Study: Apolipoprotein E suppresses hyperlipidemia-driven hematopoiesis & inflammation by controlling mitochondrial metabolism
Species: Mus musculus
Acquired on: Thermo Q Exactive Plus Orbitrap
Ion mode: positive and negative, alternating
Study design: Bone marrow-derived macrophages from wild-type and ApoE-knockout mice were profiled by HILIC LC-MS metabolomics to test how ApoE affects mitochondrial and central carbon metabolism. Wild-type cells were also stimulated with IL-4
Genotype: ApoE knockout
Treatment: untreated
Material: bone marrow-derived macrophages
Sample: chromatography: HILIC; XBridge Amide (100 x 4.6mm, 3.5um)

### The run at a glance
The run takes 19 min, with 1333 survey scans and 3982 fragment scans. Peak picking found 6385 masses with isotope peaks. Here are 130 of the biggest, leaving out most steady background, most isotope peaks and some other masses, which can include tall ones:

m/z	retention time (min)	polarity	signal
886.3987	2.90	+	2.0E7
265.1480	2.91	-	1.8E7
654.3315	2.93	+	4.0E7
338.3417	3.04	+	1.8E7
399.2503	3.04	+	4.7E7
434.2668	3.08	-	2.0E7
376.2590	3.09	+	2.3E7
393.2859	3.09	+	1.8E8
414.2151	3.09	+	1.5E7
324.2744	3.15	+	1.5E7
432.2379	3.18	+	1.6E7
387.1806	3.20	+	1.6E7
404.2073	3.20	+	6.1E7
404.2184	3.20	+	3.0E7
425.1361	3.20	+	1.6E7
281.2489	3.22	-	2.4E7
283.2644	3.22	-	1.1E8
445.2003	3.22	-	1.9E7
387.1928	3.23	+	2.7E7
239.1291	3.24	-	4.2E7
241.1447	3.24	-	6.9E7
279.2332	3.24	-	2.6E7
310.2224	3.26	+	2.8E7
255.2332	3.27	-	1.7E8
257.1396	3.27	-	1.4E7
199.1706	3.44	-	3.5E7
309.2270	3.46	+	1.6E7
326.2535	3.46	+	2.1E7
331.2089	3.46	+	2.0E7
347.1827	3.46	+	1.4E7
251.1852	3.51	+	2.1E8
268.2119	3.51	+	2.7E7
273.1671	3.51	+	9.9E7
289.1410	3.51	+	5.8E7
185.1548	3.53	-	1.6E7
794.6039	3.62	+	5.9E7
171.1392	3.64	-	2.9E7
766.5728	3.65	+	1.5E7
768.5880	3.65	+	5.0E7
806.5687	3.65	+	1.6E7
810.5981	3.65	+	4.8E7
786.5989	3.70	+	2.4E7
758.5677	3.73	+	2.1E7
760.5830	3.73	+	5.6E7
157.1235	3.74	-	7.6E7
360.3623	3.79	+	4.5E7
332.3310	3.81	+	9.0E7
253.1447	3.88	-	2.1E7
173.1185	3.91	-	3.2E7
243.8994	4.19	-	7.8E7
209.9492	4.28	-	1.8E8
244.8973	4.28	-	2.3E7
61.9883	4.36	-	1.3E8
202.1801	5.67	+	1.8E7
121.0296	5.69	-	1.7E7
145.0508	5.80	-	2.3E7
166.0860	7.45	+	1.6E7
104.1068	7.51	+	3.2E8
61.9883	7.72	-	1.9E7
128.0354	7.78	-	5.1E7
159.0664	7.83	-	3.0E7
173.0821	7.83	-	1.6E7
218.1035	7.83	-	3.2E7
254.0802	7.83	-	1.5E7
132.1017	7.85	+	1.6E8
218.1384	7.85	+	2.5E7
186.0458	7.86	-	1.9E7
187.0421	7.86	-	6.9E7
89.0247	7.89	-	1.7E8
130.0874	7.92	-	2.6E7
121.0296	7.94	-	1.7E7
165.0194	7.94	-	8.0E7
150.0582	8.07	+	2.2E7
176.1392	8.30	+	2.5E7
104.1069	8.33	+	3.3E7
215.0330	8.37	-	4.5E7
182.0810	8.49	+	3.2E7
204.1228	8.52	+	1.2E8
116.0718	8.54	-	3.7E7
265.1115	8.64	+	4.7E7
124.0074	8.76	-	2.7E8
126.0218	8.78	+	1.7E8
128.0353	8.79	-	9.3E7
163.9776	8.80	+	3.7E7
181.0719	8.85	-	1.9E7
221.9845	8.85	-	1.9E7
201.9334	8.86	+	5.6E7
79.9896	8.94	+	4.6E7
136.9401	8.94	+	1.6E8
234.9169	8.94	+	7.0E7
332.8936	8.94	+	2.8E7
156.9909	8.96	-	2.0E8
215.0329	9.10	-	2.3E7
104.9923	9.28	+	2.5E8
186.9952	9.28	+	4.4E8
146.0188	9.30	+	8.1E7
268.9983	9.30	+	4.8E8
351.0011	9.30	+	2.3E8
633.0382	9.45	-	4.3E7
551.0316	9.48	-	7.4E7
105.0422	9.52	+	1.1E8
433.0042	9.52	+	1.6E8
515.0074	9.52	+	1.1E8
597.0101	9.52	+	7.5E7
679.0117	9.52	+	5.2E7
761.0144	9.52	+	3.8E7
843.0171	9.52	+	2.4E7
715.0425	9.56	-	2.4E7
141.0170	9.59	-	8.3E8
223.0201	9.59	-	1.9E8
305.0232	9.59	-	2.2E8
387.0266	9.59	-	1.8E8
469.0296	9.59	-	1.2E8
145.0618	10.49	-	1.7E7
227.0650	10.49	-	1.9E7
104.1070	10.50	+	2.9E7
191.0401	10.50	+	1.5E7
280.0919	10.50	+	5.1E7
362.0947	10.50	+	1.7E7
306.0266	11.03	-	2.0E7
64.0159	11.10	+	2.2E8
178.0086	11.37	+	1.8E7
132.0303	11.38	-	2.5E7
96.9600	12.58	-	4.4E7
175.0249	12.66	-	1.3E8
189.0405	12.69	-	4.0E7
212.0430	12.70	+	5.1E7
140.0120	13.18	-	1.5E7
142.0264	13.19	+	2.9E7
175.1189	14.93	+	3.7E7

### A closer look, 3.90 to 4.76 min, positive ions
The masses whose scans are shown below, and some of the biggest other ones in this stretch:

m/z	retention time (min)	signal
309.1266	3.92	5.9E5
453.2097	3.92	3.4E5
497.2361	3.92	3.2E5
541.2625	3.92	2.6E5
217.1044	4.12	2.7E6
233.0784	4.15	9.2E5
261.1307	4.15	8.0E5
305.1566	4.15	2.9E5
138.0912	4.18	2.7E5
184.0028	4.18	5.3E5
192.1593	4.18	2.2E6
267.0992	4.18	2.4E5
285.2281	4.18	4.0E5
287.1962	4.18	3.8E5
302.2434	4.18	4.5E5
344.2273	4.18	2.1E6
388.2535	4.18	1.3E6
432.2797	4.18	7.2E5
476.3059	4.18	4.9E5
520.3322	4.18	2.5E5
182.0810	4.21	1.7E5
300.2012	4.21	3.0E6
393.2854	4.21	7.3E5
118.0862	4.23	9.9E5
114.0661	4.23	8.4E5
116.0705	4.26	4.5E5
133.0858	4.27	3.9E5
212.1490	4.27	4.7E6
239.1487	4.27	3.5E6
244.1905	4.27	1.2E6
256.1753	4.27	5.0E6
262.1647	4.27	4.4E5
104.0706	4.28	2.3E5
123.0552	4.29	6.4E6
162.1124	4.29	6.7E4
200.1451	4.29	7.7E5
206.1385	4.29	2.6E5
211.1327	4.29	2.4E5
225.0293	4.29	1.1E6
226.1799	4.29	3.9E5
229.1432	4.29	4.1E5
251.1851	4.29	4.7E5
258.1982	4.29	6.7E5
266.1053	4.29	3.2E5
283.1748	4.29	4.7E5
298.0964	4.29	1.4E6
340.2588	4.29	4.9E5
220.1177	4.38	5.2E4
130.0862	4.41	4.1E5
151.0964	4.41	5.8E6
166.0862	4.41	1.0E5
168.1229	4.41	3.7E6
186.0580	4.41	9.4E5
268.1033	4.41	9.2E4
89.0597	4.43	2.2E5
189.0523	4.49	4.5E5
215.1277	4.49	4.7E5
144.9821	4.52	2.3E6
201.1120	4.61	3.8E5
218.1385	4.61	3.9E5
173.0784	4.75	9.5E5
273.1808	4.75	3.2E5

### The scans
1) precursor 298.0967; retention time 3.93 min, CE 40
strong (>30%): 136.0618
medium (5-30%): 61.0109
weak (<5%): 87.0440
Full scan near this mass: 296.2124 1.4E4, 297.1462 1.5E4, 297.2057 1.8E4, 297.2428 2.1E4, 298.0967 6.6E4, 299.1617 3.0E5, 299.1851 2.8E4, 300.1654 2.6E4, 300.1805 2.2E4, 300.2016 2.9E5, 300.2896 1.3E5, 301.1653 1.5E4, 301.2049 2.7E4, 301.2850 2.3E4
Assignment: Best structure, with high confidence: 5'-methylthioadenosine, CSCC1OC(n2cnc3c(N)ncnc32)C(O)C1O (C11H15N5O3S, [M+H]+). Likely class: 5'-deoxyribonucleosides.
Structure candidates for C11H15N5O3S [M+H]+, most likely first: 0.94 5'-methylthioadenosine, CSCC1OC(n2cnc3c(N)ncnc32)C(O)C1O | 0.06 other
Peak formulas, by exact mass: 61.0109: C2H5S+ | 87.0440: C4H7O2+ | 136.0618: C5H6N5+ protonated adenine

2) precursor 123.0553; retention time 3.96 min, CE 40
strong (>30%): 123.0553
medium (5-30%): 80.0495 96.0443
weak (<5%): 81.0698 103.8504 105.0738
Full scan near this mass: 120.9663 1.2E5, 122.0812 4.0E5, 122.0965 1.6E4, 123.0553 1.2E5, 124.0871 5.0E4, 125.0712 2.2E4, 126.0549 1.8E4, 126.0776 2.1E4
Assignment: Tentatively Isonicotinamide, NC(=O)c1ccncc1 or a related isomer (C6H6N2O, [M+H]+).
Peak formulas, by exact mass: 80.0495: C5H6N+ (loss of HNCO) | 96.0443: C5H6NO+ (loss of HCN) | 123.0553: C6H7N2O+ (precursor)

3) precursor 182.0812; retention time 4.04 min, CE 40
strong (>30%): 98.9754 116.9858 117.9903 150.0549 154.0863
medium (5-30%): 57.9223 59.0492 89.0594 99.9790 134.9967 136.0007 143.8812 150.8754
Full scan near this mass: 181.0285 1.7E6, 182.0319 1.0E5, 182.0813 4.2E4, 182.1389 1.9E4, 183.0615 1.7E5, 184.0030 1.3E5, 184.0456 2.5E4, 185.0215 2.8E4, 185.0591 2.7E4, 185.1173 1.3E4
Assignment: Ion formula probably C9H12NO3+. Much of the strong signal is not assigned to this ion. The spectrum may be mixed.

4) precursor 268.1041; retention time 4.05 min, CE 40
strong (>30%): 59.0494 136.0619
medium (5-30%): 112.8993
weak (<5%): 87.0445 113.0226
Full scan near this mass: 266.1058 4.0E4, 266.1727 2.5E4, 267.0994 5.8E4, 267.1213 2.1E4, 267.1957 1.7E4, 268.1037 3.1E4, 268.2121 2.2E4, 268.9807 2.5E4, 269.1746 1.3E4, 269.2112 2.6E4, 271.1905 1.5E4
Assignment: Ion C10H14N5O4+, likely [M+H]+ of C10H13N5O4; structure open.
Structure candidates for C10H13N5O4 [M+H]+, most likely first: 0.32 Adenosine, Nc1ncnc2c1ncn2C1OC(CO)C(O)C1O | 0.05 2-(hydroxymethyl)-5-(2-imino-1H-purin-9-yl)oxolane-3,4-diol, N=c1nc2c(c[nH]1)ncn2C1OC(CO)C(O)C1O | 0.63 other
Peak formulas, by exact mass: 59.0494: C3H7O+ | 87.0445: C4H7O2+ (loss of C6H7N5O2) | 113.0226: C5H5O3+ (loss of C5H9N5O) | 136.0619: C5H6N5+ (loss of C5H8O4)

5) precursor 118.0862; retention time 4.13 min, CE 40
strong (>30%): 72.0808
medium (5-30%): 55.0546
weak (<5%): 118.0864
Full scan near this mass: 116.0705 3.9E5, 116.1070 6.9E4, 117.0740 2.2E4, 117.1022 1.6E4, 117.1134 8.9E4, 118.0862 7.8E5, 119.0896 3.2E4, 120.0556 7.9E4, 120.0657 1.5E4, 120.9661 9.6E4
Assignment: The ion is C5H12NO2+.
Peak formulas, by exact mass: 55.0546: C4H7+ (loss of CH5NO2) | 72.0808: C4H10N+ (loss of CH2O2) | 118.0864: C5H12NO2+ (precursor)

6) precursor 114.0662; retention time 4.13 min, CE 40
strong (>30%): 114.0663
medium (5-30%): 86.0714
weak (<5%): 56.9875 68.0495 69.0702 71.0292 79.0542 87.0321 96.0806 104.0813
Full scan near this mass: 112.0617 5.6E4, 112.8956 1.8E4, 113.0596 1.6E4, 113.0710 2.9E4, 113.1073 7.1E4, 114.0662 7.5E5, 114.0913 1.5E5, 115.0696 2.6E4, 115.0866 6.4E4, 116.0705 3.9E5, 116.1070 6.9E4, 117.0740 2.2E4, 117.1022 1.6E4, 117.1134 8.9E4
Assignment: Ion C4H8N3O+, likely [M+H]+ of C4H7N3O; structure open.
Structure candidates for C4H7N3O [M+H]+, most likely first: 0.39 Creatinine, CN1CC(=O)NC1=N | 0.61 other
Peak formulas, by exact mass: 86.0714: C3H8N3+ (loss of CO) | 114.0663: C4H8N3O+ (precursor)

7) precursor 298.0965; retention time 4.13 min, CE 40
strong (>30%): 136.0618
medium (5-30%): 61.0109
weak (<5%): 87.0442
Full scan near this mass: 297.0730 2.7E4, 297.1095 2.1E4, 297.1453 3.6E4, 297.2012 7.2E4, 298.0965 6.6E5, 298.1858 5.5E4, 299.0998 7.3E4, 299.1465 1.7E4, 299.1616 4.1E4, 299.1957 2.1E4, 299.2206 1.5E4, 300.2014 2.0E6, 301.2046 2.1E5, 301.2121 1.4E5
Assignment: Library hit: 5'-methylthioadenosine; C11H15N5O3S; [M+H]+; CSCC1OC(n2cnc3c(N)ncnc32)C(O)C1O.
Peak formulas, by exact mass: 61.0109: C2H5S+ | 136.0618: C5H6N5+ protonated adenine

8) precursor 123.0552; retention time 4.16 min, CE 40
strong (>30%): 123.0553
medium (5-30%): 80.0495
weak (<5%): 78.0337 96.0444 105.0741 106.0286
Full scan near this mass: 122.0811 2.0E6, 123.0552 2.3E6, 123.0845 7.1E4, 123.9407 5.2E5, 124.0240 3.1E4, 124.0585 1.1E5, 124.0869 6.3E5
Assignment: Likely Nicotinamide, NC(=O)c1cccnc1 or a close isomer (C6H6N2O, [M+H]+). Likely class: Pyridines and derivatives.
Structure candidates for C6H6N2O [M+H]+, most likely first: 0.45 Nicotinamide, NC(=O)c1cccnc1 | 0.55 other
Peak formulas, by exact mass: 78.0337: C5H4N+ (loss of CH3NO) | 80.0495: C5H6N+ (loss of HNCO) | 96.0444: C5H6NO+ (loss of HCN) | 106.0286: C6H4NO+ (loss of NH3) | 123.0553: C6H7N2O+ (precursor)

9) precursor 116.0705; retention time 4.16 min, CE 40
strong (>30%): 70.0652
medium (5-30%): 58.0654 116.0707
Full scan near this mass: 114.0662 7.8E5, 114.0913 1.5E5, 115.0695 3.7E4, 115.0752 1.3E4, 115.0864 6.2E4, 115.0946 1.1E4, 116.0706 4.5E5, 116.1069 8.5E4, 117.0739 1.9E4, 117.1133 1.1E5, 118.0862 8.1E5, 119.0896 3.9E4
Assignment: Likely Proline, O=C(O)C1CCCN1 or a close isomer (C5H9NO2, [M+H]+).
Structure candidates for C5H9NO2 [M+H]+, most likely first: 0.49 Proline, O=C(O)C1CCCN1 | 0.51 other
Peak formulas, by exact mass: 58.0654: C3H8N+ (loss of C2H2O2) | 70.0652: C4H8N+ (loss of CH2O2) | 116.0707: C5H10NO2+ (precursor)

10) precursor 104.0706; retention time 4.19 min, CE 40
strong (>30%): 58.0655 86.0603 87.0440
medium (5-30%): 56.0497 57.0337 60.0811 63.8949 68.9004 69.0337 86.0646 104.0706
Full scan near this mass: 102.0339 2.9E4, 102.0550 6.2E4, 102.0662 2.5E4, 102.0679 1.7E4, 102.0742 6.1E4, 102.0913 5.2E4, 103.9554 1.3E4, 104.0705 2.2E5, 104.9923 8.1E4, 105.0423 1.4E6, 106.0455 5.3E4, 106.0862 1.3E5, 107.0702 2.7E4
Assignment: Ion C4H10NO2+, likely [M+H]+ of C4H9NO2; structure open.
Peak formulas, by exact mass: 56.0497: C3H6N+ (loss of CH4O2) | 57.0337: C3H5O+ (loss of CH5NO) | 58.0655: C3H8N+ (loss of CH2O2) | 60.0811: C3H10N+ (loss of CO2) | 69.0337: C4H5O+ (loss of H2O + NH3) | 86.0603: C4H8NO+ (loss of H2O) | 87.0440: C4H7O2+ (loss of NH3) | 104.0706: C4H10NO2+ (precursor)

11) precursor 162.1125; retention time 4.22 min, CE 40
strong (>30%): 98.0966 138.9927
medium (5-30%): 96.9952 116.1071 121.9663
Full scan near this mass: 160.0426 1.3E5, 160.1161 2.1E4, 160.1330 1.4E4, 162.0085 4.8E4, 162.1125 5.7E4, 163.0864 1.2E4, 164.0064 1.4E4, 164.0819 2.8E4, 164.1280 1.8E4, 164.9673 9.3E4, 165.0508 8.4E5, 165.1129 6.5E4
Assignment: The ion is C7H16NO3+.

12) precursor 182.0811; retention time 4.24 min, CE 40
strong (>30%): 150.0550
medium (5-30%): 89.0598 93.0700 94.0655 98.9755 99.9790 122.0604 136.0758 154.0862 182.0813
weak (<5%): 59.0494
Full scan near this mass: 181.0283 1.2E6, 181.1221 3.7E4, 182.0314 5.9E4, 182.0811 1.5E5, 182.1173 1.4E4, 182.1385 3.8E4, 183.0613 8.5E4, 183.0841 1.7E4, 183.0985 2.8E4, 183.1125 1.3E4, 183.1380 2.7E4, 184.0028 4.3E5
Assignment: Ion C9H12NO3+, likely [M+H]+ of C9H11NO3; structure open.
Peak formulas, by exact mass: 59.0494: C3H7O+ (loss of C6H5NO2) | 89.0598: C4H9O2+ (loss of C5H3NO) | 93.0700: C7H9+ (loss of C2H3NO3) | 94.0655: C6H8N+ (loss of C3H4O3) | 122.0604: C7H8NO+ (loss of C2H4O2) | 136.0758: C8H10NO+ (loss of CH2O2) | 150.0550: C8H8NO2+ (loss of CH4O) | 154.0862: C8H12NO2+ (loss of CO) | 182.0813: C9H12NO3+ (precursor)

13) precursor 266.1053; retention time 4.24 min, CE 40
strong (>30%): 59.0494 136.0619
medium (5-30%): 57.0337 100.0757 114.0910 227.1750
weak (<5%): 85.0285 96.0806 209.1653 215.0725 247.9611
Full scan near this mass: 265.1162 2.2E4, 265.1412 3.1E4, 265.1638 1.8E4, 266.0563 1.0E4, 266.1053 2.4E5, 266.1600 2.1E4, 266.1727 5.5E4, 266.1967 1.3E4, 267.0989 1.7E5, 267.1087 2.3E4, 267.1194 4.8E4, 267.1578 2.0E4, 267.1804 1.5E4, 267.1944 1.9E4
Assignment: By mass alone: 136.0619 C5H6N5+, 114.0910 C6H12NO+, 100.0757 C5H10NO+, 59.0494 C3H7O+, 57.0337 C3H5O+.

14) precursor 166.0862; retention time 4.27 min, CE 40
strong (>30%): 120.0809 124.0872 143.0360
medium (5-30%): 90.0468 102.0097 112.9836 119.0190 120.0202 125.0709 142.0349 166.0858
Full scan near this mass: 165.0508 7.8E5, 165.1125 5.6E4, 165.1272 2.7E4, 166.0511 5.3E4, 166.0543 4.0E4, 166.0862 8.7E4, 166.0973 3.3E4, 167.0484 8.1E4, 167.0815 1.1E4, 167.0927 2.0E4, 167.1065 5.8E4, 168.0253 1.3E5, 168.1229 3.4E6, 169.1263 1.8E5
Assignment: Likely Phenylalanine, NC(Cc1ccccc1)C(=O)O or a close isomer (C9H11NO2, [M+H]+). The spectrum may be mixed.
Structure candidates for C9H11NO2 [M+H]+, most likely first: 0.45 Phenylalanine, NC(Cc1ccccc1)C(=O)O | 0.55 other
Peak formulas, by exact mass: 120.0202: C7H4O2+• | 120.0809: C8H10N+ (loss of CH2O2) | 166.0858: C9H12NO2+ (precursor)

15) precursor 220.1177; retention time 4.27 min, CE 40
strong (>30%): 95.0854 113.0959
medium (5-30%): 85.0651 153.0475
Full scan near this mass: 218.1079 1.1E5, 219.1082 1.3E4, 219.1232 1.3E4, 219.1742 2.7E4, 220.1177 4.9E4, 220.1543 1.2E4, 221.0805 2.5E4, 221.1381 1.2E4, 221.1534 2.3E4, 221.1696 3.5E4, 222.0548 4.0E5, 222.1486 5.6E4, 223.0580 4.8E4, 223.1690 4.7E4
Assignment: Ion formula probably C9H18NO5+.
Peak formulas, by exact mass: 85.0651: C5H9O+ (loss of C4H9NO4) | 95.0854: C7H11+ (loss of C2H7NO5) | 113.0959: C7H13O+ (loss of C2H5NO4)

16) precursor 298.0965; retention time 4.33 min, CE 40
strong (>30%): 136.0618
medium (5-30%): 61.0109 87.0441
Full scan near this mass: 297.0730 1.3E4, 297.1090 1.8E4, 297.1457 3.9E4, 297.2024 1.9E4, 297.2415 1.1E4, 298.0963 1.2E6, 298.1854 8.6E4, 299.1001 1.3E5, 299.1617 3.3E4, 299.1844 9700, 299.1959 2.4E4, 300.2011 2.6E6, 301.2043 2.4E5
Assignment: Level 2: 5'-methylthioadenosine | C11H15N5O3S | [M+H]+ | CSCC1OC(n2cnc3c(N)ncnc32)C(O)C1O.
Peak formulas, by exact mass: 61.0109: C2H5S+ | 136.0618: C5H6N5+ protonated adenine

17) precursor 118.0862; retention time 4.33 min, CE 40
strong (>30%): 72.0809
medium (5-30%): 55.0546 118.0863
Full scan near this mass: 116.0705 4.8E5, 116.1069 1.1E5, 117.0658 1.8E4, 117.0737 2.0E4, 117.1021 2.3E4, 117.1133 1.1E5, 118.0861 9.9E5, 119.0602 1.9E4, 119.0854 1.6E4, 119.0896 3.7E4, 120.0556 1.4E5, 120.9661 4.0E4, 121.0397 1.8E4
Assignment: The ion is C5H12NO2+.
Peak formulas, by exact mass: 55.0546: C4H7+ (loss of CH5NO2) | 72.0809: C4H10N+ (loss of CH2O2) | 118.0863: C5H12NO2+ (precursor)

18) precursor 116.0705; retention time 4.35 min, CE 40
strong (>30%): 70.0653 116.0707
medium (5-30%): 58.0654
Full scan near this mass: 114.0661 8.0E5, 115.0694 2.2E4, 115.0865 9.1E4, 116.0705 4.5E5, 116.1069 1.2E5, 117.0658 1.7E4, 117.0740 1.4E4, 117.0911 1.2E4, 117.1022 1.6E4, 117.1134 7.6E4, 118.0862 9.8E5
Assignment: Likely Proline, O=C(O)C1CCCN1 or a close isomer (C5H9NO2, [M+H]+).
Structure candidates for C5H9NO2 [M+H]+, most likely first: 0.49 Proline, O=C(O)C1CCCN1 | 0.51 other
Peak formulas, by exact mass: 58.0654: C3H8N+ (loss of C2H2O2) | 70.0653: C4H8N+ (loss of CH2O2) | 116.0707: C5H10NO2+ (precursor)

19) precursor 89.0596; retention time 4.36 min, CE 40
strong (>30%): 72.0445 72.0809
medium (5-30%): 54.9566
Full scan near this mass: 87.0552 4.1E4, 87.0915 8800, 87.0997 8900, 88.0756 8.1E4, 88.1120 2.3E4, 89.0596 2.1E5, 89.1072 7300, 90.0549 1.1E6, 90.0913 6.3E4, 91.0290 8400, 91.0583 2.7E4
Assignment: Ion formula probably C4H9O2+. May be an in-source fragment. Much of the strong signal is not assigned to this ion.

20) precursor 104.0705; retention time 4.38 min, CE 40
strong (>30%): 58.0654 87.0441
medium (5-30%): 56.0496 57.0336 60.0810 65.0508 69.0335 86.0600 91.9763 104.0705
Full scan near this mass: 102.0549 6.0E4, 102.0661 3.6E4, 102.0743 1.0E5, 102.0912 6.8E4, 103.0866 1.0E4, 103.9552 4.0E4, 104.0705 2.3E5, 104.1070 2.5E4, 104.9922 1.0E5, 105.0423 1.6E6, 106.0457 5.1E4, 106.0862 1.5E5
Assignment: Ion C4H10NO2+, likely [M+H]+ of C4H9NO2; structure open.
Peak formulas, by exact mass: 56.0496: C3H6N+ (loss of CH4O2) | 57.0336: C3H5O+ (loss of CH5NO) | 58.0654: C3H8N+ (loss of CH2O2) | 60.0810: C3H10N+ (loss of CO2) | 69.0335: C4H5O+ (loss of H2O + NH3) | 86.0600: C4H8NO+ (loss of H2O) | 87.0441: C4H7O2+ (loss of NH3) | 104.0705: C4H10NO2+ (precursor)

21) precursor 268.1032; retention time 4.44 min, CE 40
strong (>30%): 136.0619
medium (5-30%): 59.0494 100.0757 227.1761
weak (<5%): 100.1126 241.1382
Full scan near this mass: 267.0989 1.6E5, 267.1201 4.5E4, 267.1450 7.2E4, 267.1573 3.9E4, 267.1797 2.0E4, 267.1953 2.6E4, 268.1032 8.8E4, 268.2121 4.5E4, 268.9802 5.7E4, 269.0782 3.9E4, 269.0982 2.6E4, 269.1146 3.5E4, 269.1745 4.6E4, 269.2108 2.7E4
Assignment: Tentatively Adenosine, Nc1ncnc2c1ncn2C1OC(CO)C(O)C1O or a related isomer (C10H13N5O4, [M+H]+). A better scan would help confirm this.
Structure candidates for C10H13N5O4 [M+H]+, most likely first: 0.25 Adenosine, Nc1ncnc2c1ncn2C1OC(CO)C(O)C1O | 0.75 other
Peak formulas, by exact mass: 59.0494: C3H7O+ | 100.0757: C5H10NO+ (loss of C5H4N4O3) | 136.0619: C5H6N5+ (loss of C5H8O4)

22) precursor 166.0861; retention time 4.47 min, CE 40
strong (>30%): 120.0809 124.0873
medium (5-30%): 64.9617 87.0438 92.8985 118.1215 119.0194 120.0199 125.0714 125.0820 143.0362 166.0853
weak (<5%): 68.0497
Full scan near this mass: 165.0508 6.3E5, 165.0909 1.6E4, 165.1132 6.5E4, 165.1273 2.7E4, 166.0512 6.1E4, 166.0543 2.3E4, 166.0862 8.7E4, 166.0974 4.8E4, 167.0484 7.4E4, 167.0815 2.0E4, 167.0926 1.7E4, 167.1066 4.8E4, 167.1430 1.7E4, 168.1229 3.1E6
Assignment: [M+H]+ of C9H11NO2, probably Phenylalanine, NC(Cc1ccccc1)C(=O)O. A better scan would help confirm this. The spectrum may be mixed.
Structure candidates for C9H11NO2 [M+H]+, most likely first: 0.84 Phenylalanine, NC(Cc1ccccc1)C(=O)O | 0.16 other
Peak formulas, by exact mass: 68.0497: C4H6N+ (loss of C5H6O2) | 87.0438: C4H7O2+ (loss of C5H5N) | 120.0199: C7H4O2+• | 120.0809: C8H10N+ phenylalanine immonium | 166.0853: C9H12NO2+ (precursor)

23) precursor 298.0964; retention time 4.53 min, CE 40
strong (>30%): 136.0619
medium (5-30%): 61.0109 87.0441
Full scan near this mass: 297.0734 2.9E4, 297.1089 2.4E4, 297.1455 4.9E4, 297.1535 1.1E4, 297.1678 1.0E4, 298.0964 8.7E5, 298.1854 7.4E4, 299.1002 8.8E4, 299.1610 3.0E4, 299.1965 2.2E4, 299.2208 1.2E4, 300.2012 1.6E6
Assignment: C11H15N5O3S, seen as [M+H]+. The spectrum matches 5'-methylthioadenosine, CSCC1OC(n2cnc3c(N)ncnc32)C(O)C1O (MSI level 2). A positional isomer or stereoisomer could give the same spectrum.
Peak formulas, by exact mass: 61.0109: C2H5S+ | 136.0619: C5H6N5+ protonated adenine

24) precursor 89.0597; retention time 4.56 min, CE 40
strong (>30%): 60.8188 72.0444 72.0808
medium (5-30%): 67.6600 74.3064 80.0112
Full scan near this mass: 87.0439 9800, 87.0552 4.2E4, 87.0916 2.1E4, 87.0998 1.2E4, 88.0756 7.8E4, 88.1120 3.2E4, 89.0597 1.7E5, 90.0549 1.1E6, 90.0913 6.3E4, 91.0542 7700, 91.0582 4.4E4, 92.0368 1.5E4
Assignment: Ion formula probably C4H9O2+. A better scan would help confirm this. Much of the strong signal is not assigned to this ion.

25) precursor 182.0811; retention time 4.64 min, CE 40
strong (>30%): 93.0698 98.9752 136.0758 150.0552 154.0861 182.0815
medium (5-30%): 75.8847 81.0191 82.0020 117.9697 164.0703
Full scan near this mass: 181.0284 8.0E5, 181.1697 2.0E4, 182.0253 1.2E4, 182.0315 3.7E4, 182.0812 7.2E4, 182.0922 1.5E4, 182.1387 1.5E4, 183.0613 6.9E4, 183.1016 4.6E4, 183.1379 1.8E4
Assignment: The ion is C9H12NO3+.
Peak formulas, by exact mass: 93.0698: C7H9+ (loss of C2H3NO3) | 136.0758: C8H10NO+ (loss of CH2O2) | 150.0552: C8H8NO2+ (loss of CH4O) | 154.0861: C8H12NO2+ (loss of CO) | 164.0703: C9H10NO2+ (loss of H2O) | 182.0815: C9H12NO3+ (precursor)

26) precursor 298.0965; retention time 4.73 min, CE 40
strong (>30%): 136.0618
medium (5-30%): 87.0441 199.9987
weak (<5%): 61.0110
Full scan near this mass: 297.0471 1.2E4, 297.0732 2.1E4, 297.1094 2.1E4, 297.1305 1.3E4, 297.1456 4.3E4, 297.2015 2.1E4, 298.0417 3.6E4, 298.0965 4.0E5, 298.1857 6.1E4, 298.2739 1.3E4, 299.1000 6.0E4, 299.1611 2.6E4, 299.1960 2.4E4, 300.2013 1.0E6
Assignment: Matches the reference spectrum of 5'-methylthioadenosine. Formula C11H15N5O3S, ion [M+H]+, structure CSCC1OC(n2cnc3c(N)ncnc32)C(O)C1O.
Peak formulas, by exact mass: 61.0110: C2H5S+ | 136.0618: C5H6N5+ protonated adenine

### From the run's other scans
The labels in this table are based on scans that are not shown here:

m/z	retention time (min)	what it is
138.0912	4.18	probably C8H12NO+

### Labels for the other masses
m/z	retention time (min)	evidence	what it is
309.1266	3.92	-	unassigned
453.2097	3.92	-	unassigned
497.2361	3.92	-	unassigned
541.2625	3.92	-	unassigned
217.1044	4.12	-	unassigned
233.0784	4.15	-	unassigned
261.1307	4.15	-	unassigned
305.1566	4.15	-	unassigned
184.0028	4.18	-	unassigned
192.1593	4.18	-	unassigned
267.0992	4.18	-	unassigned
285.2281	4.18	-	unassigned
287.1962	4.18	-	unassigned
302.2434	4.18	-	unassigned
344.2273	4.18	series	likely a PEG-type polymer or detergent, in a series 44.026 Da apart in neutral mass
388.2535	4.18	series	likely a PEG-type polymer or detergent, in a series 44.026 Da apart in neutral mass
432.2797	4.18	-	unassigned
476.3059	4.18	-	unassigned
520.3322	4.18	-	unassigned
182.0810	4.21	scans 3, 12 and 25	probably C9H11NO3 [M+H]+
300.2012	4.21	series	likely a PEG-type polymer or detergent, in a series 44.026 Da apart in neutral mass
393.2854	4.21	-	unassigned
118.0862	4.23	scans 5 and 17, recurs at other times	C5H12NO2+ (perhaps background, or a peak's tail)
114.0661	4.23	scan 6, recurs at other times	probably C4H7N3O [M+H]+ (perhaps background, or a peak's tail)
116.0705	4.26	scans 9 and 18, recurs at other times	likely Proline or an isomer, C5H9NO2 [M+H]+ (perhaps background, or a peak's tail)
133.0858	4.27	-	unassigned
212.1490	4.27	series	likely a PEG-type polymer or detergent, in a series 44.026 Da apart in neutral mass
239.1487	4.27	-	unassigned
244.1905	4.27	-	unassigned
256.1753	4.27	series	likely a PEG-type polymer or detergent, in a series 44.026 Da apart in neutral mass
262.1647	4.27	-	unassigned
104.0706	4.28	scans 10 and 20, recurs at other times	probably C4H9NO2 [M+H]+ (perhaps background, or a peak's tail)
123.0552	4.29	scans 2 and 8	likely Nicotinamide or an isomer, C6H6N2O [M+H]+
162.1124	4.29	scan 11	probably C7H16NO3+
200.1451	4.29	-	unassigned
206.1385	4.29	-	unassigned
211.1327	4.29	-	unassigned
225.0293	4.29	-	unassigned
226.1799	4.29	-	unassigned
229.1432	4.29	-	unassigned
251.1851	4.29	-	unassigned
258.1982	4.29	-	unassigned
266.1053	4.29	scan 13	unassigned
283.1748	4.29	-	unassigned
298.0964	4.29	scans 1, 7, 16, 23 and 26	5'-methylthioadenosine, C11H15N5O3S [M+H]+
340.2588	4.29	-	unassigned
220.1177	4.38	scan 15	tentatively C9H18NO5+
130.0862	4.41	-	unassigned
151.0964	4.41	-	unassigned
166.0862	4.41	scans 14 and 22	likely Phenylalanine or an isomer, C9H11NO2 [M+H]+ (the spectrum may be mixed)
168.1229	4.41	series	likely a PEG-type polymer or detergent, in a series 44.026 Da apart in neutral mass
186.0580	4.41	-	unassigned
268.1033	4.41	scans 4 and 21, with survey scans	probably an isotope peak of 266.1053, and not the ion that its scan alone suggests
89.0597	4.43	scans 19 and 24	tentatively C4H9O2+ (the spectrum may be mixed)
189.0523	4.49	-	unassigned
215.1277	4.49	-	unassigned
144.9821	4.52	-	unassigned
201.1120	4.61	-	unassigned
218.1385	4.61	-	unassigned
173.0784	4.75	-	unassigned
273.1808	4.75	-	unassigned